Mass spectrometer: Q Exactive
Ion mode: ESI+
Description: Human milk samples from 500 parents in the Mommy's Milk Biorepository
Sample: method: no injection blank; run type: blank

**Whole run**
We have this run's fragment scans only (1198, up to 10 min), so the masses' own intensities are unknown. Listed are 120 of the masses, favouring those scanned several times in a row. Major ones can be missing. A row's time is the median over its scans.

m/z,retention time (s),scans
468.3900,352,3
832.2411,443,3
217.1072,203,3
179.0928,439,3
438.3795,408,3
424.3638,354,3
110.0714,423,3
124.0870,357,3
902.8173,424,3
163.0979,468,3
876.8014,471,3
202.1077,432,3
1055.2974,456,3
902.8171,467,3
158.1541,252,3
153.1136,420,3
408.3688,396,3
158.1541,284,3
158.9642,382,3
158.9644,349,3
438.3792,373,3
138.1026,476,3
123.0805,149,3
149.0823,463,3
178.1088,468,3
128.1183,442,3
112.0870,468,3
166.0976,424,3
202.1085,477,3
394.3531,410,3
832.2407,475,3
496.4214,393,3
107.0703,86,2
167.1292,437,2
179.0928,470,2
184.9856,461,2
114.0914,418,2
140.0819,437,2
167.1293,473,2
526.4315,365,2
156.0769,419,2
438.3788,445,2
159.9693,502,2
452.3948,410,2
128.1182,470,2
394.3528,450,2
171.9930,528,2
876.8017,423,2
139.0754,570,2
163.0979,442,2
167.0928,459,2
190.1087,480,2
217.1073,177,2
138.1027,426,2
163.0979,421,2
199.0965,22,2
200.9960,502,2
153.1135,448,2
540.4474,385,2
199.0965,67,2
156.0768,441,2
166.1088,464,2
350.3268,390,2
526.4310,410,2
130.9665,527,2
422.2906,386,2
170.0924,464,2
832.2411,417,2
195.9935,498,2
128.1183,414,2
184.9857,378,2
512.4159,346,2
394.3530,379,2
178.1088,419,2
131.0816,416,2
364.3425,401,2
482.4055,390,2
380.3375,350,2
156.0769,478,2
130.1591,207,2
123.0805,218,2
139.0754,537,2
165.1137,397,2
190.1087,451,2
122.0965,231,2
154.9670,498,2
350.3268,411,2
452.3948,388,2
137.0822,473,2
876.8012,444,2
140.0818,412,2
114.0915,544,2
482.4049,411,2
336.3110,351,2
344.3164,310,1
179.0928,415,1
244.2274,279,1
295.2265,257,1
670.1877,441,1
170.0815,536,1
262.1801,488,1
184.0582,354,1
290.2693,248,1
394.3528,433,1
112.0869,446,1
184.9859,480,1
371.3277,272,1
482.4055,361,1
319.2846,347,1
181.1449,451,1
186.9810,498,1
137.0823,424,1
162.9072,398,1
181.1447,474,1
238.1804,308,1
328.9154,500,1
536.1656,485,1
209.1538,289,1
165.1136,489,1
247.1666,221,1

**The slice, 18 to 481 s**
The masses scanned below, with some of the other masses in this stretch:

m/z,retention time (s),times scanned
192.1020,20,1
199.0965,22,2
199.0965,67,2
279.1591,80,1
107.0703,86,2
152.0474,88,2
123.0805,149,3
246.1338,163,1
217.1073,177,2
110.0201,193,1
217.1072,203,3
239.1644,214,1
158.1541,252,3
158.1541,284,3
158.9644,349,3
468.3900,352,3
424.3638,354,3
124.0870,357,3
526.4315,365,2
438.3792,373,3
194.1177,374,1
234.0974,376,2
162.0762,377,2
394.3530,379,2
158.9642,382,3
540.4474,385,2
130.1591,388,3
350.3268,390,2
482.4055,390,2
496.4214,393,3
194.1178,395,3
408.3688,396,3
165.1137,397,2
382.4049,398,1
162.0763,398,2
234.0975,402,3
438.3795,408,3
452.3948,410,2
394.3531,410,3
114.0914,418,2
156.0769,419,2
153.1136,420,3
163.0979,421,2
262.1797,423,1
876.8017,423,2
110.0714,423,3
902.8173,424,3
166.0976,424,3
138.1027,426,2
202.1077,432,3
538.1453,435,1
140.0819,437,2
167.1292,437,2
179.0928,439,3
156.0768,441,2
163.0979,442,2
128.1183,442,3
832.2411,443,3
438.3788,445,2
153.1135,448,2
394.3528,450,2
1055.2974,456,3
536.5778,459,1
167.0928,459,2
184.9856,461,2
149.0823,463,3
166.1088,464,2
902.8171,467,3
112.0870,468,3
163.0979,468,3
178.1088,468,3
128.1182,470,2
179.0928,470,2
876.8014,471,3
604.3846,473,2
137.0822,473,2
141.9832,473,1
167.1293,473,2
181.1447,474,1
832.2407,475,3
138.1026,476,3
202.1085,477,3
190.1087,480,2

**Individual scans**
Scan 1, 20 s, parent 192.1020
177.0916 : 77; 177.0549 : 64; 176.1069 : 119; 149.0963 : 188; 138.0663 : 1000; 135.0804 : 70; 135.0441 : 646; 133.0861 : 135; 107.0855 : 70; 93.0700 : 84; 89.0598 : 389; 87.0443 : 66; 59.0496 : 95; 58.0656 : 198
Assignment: Tentative composition C11H14NO2+.
Peaks:
  149.0963 = C10H13O+
  135.0804 = C9H11O+
  135.0441 = C8H7O2+
  107.0855 = C8H11+
  93.0700 = C7H9+
  87.0443 = C4H7O2+
  59.0496 = C3H7O+
  58.0656 = C3H8N+

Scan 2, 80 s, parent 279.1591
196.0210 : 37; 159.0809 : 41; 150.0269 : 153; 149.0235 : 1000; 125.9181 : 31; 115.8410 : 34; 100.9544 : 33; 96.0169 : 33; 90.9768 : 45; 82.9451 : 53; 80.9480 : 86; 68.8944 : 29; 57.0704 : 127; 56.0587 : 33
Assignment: [M+H]+ of C16H22O4; a weak lead is O=C1CCC2(CC1)OOC1(O2)C2CC3CC(C2)CC1C3 or something close to it. This scan alone may not settle the call.
Candidates for C16H22O4 [M+H]+, with the chance of each:
  O=C1CCC2(CC1)OOC1(O2)C2CC3CC(C2)CC1C3 0.24
  Dibutyl phthalate, CCCCOC(=O)c1ccccc1C(=O)OCCCC 0.20
  Diisobutyl phthalate, CC(C)COC(=O)c1ccccc1C(=O)OCC(C)C 0.05
  other 0.51
Peaks:
  159.0809 = C11H11O+
  149.0235 = C8H5O3+
  57.0704 = C4H9+

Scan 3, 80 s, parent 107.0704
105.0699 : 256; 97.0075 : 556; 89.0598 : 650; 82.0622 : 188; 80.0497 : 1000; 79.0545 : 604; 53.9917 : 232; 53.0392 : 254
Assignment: Ion C4H11O3+, likely [M+H]+ of C4H10O3; structure open. Some main peaks are unassigned, so the spectrum may be mixed.

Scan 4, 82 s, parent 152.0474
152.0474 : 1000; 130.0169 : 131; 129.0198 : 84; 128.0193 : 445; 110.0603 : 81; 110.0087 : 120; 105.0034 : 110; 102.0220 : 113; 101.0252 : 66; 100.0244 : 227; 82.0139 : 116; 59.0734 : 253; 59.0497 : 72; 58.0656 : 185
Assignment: Tentative composition C6H11KNO+. This ion alone may not settle the call.

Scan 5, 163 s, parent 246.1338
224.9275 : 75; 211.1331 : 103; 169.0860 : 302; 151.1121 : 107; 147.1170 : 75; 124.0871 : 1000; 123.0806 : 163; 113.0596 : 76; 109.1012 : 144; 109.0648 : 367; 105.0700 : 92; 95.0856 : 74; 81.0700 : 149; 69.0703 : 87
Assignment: Tentative composition C11H20NO5+.
Peaks:
  169.0860 = C9H13O3+
  151.1121 = C10H15O+
  123.0806 = C8H11O+
  113.0596 = C6H9O2+
  109.1012 = C8H13+
  109.0648 = C7H9O+
  105.0700 = C8H9+
  95.0856 = C7H11+
  81.0700 = C6H9+
  69.0703 = C5H9+

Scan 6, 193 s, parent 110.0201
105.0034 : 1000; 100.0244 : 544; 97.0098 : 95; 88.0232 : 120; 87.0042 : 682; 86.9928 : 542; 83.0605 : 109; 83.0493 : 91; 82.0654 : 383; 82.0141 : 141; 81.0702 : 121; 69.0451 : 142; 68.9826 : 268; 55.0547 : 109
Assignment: Likely inorganic or metal-containing ion.

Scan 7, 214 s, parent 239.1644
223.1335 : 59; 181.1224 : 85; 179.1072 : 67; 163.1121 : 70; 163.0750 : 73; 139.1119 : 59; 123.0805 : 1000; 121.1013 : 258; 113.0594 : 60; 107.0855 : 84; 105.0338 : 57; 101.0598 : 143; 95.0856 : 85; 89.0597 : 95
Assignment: Ion C14H23O3+, likely [M+H]+ of C14H22O3; structure open.
Peaks:
  223.1335 = C13H19O3+
  181.1224 = C11H17O2+
  179.1072 = C11H15O2+
  163.1121 = C11H15O+
  139.1119 = C9H15O+
  123.0805 = C8H11O+
  121.1013 = C9H13+
  113.0594 = C6H9O2+
  107.0855 = C8H11+
  105.0338 = C7H5O+
  101.0598 = C5H9O2+
  95.0856 = C7H11+

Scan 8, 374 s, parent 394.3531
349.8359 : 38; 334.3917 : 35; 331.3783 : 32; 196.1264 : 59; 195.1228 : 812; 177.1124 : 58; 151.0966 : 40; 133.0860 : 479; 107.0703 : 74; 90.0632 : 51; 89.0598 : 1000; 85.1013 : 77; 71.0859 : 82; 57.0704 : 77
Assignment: Ion C21H48NO5+, likely [M+NH4]+ of C21H44O5; structure open.
Peaks:
  195.1228 = C8H19O5+
  107.0703 = C4H11O3+
  85.1013 = C6H13+
  71.0859 = C5H11+
  57.0704 = C4H9+

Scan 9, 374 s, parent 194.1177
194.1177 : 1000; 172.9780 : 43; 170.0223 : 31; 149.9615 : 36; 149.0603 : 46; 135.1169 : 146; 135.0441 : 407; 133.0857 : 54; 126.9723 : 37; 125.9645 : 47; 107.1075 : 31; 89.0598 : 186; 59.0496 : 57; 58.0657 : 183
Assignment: Ion formula C11H16NO2+; adduct and structure open.
Candidates, with the chance of each:
  (3-carboxyphenyl)methyl-trimethylazanium, C[N+](C)(C)Cc1cccc(C(=O)O)c1 as [M]+ 0.22
  (4-carboxyphenyl)methyl-trimethylazanium, C[N+](C)(C)Cc1ccc(C(=O)O)cc1 as [M]+ 0.17
  1,3-Benzodioxolylbutanamine, CCC(N)Cc1ccc2c(c1)OCO2 as [M+H]+ 0.11
  C[N+](C)(C)CC(=O)c1ccc(O)cc1 as [M]+ (in silico) 0.03
  other 0.47
Peaks:
  194.1177 = C11H16NO2+ precursor
  149.0603 = C9H9O2+
  135.1169 = C10H15+
  135.0441 = C8H7O2+
  59.0496 = C3H7O+
  58.0657 = C3H8N+

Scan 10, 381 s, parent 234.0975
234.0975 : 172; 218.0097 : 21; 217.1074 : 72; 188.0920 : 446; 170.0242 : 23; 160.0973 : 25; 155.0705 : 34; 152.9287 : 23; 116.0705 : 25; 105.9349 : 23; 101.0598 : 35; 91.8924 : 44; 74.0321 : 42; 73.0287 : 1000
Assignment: Ion formula C9H16NO6+; adduct and structure open. Likely class: Carboxylic acids and derivatives.
Candidates for C9H15NO6 [M+H]+, with the chance of each:
  2-[bis(2-formyloxyethyl)amino]ethyl formate, O=COCCN(CCOC=O)CCOC=O 0.42
  3-[bis(2-formyloxyethyl)amino]propanoic acid, O=COCCN(CCOC=O)CCC(=O)O 0.05
  3-[bis(2-carboxyethyl)amino]propanoic acid, O=C(O)CCN(CCC(=O)O)CCC(=O)O 0.04
  other 0.49
Peaks:
  234.0975 = C9H16NO6+ precursor
  188.0920 = C8H14NO4+
  73.0287 = C3H5O2+

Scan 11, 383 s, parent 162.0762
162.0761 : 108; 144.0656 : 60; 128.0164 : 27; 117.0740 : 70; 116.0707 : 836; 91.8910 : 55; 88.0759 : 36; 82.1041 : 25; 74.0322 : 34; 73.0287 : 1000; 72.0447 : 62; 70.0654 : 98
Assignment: Ion formula C6H12NO4+; adduct and structure open. Likely class: Carboxylic acids and derivatives.
Peaks:
  162.0761 = C6H12NO4+ precursor
  144.0656 = C6H10NO3+
  116.0707 = C5H10NO2+
  73.0287 = C3H5O2+
  72.0447 = C3H6NO+
  70.0654 = C4H8N+

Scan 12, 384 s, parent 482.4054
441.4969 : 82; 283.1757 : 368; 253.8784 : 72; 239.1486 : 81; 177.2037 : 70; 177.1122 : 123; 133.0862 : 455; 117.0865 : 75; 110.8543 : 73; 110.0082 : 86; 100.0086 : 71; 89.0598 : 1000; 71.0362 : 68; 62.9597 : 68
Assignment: Ion C25H56NO7+, likely [M+NH4]+ of C25H52O7; structure open. Likely class: Organooxygen compounds.
Candidates for C25H52O7 [M+NH4]+, with the chance of each:
  CCCCCCCCCCCCCOCCOCCOCCOCCOCCOCCO 0.50
  other 0.50
Peaks:
  283.1757 = C12H27O7+
  239.1486 = C10H23O6+

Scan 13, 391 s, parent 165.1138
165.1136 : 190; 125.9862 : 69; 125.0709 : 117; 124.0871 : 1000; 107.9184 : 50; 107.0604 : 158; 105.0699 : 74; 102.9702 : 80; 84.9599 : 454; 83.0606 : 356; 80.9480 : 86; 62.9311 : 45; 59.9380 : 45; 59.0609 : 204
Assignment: Ion formula C8H13N4+; adduct and structure open.
Peaks:
  165.1136 = C8H13N4+ precursor
  124.0871 = C6H10N3+
  107.0604 = C6H7N2+
  83.0606 = C4H7N2+
  59.0609 = C2H7N2+

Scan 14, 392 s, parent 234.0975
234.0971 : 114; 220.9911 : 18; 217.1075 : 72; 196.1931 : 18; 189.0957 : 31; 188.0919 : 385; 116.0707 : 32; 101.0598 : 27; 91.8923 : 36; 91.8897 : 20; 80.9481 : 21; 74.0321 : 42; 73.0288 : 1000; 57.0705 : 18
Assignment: Ion formula C9H16NO6+; adduct and structure open.
Candidates for C9H15NO6 [M+H]+, with the chance of each:
  2-[bis(2-formyloxyethyl)amino]ethyl formate, O=COCCN(CCOC=O)CCOC=O 0.42
  3-[bis(2-formyloxyethyl)amino]propanoic acid, O=COCCN(CCOC=O)CCC(=O)O 0.05
  3-[bis(2-carboxyethyl)amino]propanoic acid, O=C(O)CCN(CCC(=O)O)CCC(=O)O 0.04
  other 0.49
Peaks:
  234.0971 = C9H16NO6+ precursor
  188.0919 = C8H14NO4+
  73.0288 = C3H5O2+

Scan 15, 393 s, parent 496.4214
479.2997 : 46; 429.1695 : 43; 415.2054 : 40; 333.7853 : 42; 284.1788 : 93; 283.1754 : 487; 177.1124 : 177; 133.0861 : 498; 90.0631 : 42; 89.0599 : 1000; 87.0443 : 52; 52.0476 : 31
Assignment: Ion C26H58NO7+, likely [M+NH4]+ of C26H54O7; structure open. Likely class: Organooxygen compounds.
Peaks:
  283.1754 = C12H27O7+
  87.0443 = C4H7O2+

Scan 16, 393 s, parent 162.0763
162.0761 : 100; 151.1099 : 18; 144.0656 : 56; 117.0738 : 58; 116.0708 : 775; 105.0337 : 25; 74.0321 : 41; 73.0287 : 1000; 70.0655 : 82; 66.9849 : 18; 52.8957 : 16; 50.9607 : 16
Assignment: Ion formula C6H12NO4+; adduct and structure open. Likely class: Carboxylic acids and derivatives.
Peaks:
  162.0761 = C6H12NO4+ precursor
  144.0656 = C6H10NO3+
  116.0708 = C5H10NO2+
  73.0287 = C3H5O2+
  70.0655 = C4H8N+

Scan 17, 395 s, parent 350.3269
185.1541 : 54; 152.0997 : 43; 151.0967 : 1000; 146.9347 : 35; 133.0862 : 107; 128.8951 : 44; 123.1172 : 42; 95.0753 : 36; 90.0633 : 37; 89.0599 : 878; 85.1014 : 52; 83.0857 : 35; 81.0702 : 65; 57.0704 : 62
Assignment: Ion C19H44NO4+, likely [M+NH4]+ of C19H40O4; structure open.
Candidates for C19H40O4 [M+NH4]+, with the chance of each:
  2-[2-(2-tridecoxyethoxy)ethoxy]ethanol, CCCCCCCCCCCCCOCCOCCOCCO 0.50
  2-[2-(2-tridecan-2-yloxyethoxy)ethoxy]ethanol, CCCCCCCCCCCC(C)OCCOCCOCCO 0.09
  other 0.41
Peaks:
  185.1541 = C11H21O2+
  151.0967 = C6H15O4+
  123.1172 = C9H15+
  85.1014 = C6H13+
  81.0702 = C6H9+
  57.0704 = C4H9+

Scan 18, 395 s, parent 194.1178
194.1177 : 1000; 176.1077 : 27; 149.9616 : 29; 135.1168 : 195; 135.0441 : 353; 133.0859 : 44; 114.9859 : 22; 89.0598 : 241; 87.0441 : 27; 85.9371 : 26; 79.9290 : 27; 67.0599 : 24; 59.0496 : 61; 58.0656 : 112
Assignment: Ion formula C11H16NO2+; adduct and structure open.
Candidates, with the chance of each:
  (3-carboxyphenyl)methyl-trimethylazanium, C[N+](C)(C)Cc1cccc(C(=O)O)c1 as [M]+ 0.22
  (4-carboxyphenyl)methyl-trimethylazanium, C[N+](C)(C)Cc1ccc(C(=O)O)cc1 as [M]+ 0.17
  1,3-Benzodioxolylbutanamine, CCC(N)Cc1ccc2c(c1)OCO2 as [M+H]+ 0.11
  C[N+](C)(C)CC(=O)c1ccc(O)cc1 as [M]+ (in silico) 0.03
  other 0.47
Peaks:
  194.1177 = C11H16NO2+ precursor
  176.1077 = C11H14NO+
  135.1168 = C10H15+
  135.0441 = C8H7O2+
  87.0441 = C4H7O2+
  59.0496 = C3H7O+
  58.0656 = C3H8N+

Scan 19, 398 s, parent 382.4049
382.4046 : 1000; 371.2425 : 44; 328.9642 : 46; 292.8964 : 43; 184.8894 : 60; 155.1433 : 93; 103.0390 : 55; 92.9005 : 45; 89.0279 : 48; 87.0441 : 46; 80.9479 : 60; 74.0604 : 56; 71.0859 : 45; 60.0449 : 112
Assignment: Ion formula C25H52NO+; adduct and structure open. This scan alone may not settle the call.

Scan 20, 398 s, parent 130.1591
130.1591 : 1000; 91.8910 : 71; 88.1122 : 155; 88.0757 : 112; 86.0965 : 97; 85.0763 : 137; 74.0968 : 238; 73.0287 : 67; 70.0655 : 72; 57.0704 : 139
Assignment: Ion formula C8H20N+; adduct and structure open.
Peaks:
  130.1591 = C8H20N+ precursor
  88.1122 = C5H14N+
  86.0965 = C5H12N+
  74.0968 = C4H12N+
  57.0704 = C4H9+

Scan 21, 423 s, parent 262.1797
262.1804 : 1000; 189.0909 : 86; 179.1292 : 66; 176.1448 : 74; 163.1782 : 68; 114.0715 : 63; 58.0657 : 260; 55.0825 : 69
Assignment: Tentative composition C16H24NO2+. This scan alone may not settle the call.
Candidates for C16H25NO3 [M+H-H2O]+, with the chance of each:
  Axomadol, COc1cccc(C2(O)CC(O)CCC2CN(C)C)c1 0.20
  other 0.80
Peaks:
  262.1804 = C16H24NO2+ precursor
  189.0909 = C12H13O2+
  58.0657 = C3H8N+

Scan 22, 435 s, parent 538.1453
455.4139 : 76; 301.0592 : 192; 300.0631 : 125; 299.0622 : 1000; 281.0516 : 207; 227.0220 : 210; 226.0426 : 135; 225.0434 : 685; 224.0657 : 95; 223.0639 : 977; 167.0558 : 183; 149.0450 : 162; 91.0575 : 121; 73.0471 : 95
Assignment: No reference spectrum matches. No formula scored well. By mass alone: 149.0450 C5H9O5+.

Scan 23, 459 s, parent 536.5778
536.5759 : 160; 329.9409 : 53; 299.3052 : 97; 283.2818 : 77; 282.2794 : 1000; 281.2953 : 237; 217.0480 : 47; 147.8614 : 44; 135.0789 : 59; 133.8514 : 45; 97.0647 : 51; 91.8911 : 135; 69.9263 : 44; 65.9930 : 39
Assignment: Tentative composition C36H74NO+. This scan alone may not settle the call.
Candidates for C36H73NO [M+H]+, with the chance of each:
  N-octadecyloctadecanamide, CCCCCCCCCCCCCCCCCCNC(=O)CCCCCCCCCCCCCCCCC 0.11
  other 0.89
Peaks:
  536.5759 = C36H74NO+ precursor
  282.2794 = C18H36NO+
  97.0647 = C6H9O+

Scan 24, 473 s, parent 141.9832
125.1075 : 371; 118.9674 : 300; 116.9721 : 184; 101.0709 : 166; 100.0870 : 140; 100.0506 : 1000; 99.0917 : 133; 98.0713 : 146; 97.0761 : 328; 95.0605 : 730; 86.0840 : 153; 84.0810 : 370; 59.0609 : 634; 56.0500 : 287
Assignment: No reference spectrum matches. No formula scored well.

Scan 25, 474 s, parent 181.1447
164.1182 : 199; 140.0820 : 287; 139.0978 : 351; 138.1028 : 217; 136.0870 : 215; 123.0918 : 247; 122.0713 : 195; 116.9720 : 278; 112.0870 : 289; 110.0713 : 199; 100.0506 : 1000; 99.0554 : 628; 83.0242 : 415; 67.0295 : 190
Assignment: Tentative composition C9H17N4+. The call may need more than this one scan.
Peaks:
  164.1182 = C9H14N3+
  139.0978 = C6H11N4+
  138.1028 = C7H12N3+
  136.0870 = C7H10N3+
  123.0918 = C7H11N2+
  122.0713 = C6H8N3+
  112.0870 = C5H10N3+
  110.0713 = C5H8N3+
  67.0295 = C3H3N2+

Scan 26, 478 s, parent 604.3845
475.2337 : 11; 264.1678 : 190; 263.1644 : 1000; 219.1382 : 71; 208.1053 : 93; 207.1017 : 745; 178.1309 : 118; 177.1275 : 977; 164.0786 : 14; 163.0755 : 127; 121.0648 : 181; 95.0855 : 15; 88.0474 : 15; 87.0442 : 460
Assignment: [M+NH4]+ of C34H50O8, probably Cc1cc(CCC(=O)OCCOCCOCCOC(=O)CCc2cc(C)c(O)c(C(C)(C)C)c2)cc(C(C)(C)C)c1O.
Candidates for C34H50O8 [M+NH4]+, with the chance of each:
  Cc1cc(CCC(=O)OCCOCCOCCOC(=O)CCc2cc(C)c(O)c(C(C)(C)C)c2)cc(C(C)(C)C)c1O 0.85
  other 0.15
Peaks:
  263.1644 = C16H23O3+
  219.1382 = C14H19O2+
  207.1017 = C12H15O3+
  177.1275 = C12H17O+
  163.0755 = C10H11O2+
  121.0648 = C8H9O+
  87.0442 = C4H7O2+

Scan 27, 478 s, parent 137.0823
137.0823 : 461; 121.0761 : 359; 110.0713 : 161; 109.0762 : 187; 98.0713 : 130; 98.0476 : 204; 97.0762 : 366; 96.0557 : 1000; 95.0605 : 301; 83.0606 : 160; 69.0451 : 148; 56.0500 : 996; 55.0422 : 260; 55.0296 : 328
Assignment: Ion formula C6H9N4+; adduct and structure open.
Peaks:
  137.0823 = C6H9N4+ precursor
  110.0713 = C5H8N3+
  98.0713 = C4H8N3+
  97.0762 = C5H9N2+
  96.0557 = C4H6N3+
  95.0605 = C5H7N2+
  83.0606 = C4H7N2+
  69.0451 = C3H5N2+
  56.0500 = C3H6N+
  55.0296 = C2H3N2+

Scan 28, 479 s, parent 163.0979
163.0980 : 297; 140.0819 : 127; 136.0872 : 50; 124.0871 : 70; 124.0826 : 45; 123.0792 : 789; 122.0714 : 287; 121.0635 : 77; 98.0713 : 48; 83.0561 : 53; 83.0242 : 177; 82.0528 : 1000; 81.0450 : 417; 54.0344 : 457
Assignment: Ion formula C8H11N4+; adduct and structure open.
Peaks:
  163.0980 = C8H11N4+ precursor
  136.0872 = C7H10N3+
  124.0871 = C6H10N3+
  123.0792 = C6H9N3+•
  122.0714 = C6H8N3+
  98.0713 = C4H8N3+
  81.0450 = C4H5N2+
  54.0344 = C3H4N+

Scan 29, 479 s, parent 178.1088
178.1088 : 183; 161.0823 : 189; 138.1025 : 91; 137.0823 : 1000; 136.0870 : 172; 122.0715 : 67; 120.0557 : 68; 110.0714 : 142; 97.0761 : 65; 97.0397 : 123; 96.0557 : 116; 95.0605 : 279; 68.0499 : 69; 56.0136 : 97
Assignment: Ion formula C8H12N5+; adduct and structure open.
Peaks:
  178.1088 = C8H12N5+ precursor
  161.0823 = C8H9N4+
  138.1025 = C7H12N3+
  137.0823 = C6H9N4+
  136.0870 = C7H10N3+
  122.0715 = C6H8N3+
  120.0557 = C6H6N3+
  110.0714 = C5H8N3+
  97.0761 = C5H9N2+
  96.0557 = C4H6N3+
  95.0605 = C5H7N2+
  68.0499 = C4H6N+

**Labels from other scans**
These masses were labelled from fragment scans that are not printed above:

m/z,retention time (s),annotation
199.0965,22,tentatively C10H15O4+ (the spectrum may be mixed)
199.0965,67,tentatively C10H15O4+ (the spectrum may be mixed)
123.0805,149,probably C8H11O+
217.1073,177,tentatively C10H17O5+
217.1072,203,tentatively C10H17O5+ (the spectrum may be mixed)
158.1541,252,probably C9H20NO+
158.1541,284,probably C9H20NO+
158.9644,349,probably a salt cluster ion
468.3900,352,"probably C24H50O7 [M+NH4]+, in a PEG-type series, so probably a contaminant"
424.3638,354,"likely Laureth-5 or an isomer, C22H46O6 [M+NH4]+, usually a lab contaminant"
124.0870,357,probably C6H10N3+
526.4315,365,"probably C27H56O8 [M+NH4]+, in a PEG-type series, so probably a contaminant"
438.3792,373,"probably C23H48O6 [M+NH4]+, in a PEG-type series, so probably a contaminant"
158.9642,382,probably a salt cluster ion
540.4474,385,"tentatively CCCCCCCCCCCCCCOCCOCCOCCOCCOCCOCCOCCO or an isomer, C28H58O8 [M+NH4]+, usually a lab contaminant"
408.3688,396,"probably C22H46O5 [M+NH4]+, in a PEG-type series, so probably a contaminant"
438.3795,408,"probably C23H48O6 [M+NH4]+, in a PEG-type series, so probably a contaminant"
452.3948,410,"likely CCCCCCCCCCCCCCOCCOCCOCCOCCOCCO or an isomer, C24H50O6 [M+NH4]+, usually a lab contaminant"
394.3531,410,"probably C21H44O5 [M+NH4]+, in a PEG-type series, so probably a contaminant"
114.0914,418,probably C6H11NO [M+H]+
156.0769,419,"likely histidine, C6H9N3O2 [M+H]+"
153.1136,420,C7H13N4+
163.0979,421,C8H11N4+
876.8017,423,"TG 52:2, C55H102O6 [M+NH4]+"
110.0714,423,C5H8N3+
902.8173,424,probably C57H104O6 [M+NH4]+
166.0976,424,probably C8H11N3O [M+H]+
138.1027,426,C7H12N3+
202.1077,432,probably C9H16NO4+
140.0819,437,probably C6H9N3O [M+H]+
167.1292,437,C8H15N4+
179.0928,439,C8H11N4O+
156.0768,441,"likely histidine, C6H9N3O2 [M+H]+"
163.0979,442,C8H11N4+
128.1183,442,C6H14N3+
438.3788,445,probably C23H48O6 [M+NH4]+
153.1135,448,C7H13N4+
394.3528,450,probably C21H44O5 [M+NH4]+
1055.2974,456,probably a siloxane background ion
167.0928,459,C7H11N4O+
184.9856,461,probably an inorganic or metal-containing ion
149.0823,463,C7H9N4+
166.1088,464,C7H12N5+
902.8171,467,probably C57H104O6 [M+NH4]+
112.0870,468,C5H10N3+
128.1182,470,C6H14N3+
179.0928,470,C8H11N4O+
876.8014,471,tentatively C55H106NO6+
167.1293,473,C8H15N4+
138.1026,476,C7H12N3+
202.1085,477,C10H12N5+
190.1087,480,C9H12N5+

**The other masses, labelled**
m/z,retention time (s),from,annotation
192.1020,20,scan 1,tentatively C11H14NO2+
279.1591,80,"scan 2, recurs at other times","tentatively O=C1CCC2(CC1)OOC1(O2)C2CC3CC(C2)CC1C3 or an isomer, C16H22O4 [M+H]+ (perhaps background, or a peak's tail)"
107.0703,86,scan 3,probably C4H10O3 [M+H]+ (the spectrum may be mixed)
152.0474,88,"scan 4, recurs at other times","tentatively C6H11KNO+ (perhaps background, or a peak's tail)"
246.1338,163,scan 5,tentatively C11H20NO5+
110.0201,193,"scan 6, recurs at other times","probably an inorganic or metal-containing ion (perhaps background, or a peak's tail)"
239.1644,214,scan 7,probably C14H22O3 [M+H]+
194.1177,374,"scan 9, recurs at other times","C11H16NO2+ (perhaps background, or a peak's tail)"
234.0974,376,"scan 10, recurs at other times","C9H16NO6+ (perhaps background, or a peak's tail)"
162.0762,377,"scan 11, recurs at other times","C6H12NO4+ (perhaps background, or a peak's tail)"
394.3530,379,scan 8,"probably C21H44O5 [M+NH4]+, in a PEG-type series, so probably a contaminant"
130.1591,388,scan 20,C8H20N+
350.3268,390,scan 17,"probably C19H40O4 [M+NH4]+, in a PEG-type series, so probably a contaminant"
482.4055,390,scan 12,"probably C25H52O7 [M+NH4]+, in a PEG-type series, so probably a contaminant"
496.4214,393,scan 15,"probably C26H54O7 [M+NH4]+, in a PEG-type series, so probably a contaminant"
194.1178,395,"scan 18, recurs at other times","C11H16NO2+ (perhaps background, or a peak's tail)"
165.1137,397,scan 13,C8H13N4+
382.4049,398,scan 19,probably C25H52NO+
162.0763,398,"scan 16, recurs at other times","C6H12NO4+ (perhaps background, or a peak's tail)"
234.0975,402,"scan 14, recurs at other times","C9H16NO6+ (perhaps background, or a peak's tail)"
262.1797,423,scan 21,tentatively C16H24NO2+
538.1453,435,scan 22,unlabelled
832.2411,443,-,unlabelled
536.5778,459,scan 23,tentatively C36H74NO+
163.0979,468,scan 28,C8H11N4+
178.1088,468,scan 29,C8H12N5+
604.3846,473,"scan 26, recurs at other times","likely Cc1cc(CCC(=O)OCCOCCOCCOC(=O)CCc2cc(C)c(O)c(C(C)(C)C)c2)cc(C(C)(C)C)c1O, C34H50O8 [M+NH4]+, usually a lab contaminant (perhaps background, or a peak's tail)"
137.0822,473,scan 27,C6H9N4+
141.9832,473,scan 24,unlabelled
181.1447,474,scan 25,tentatively C9H17N4+
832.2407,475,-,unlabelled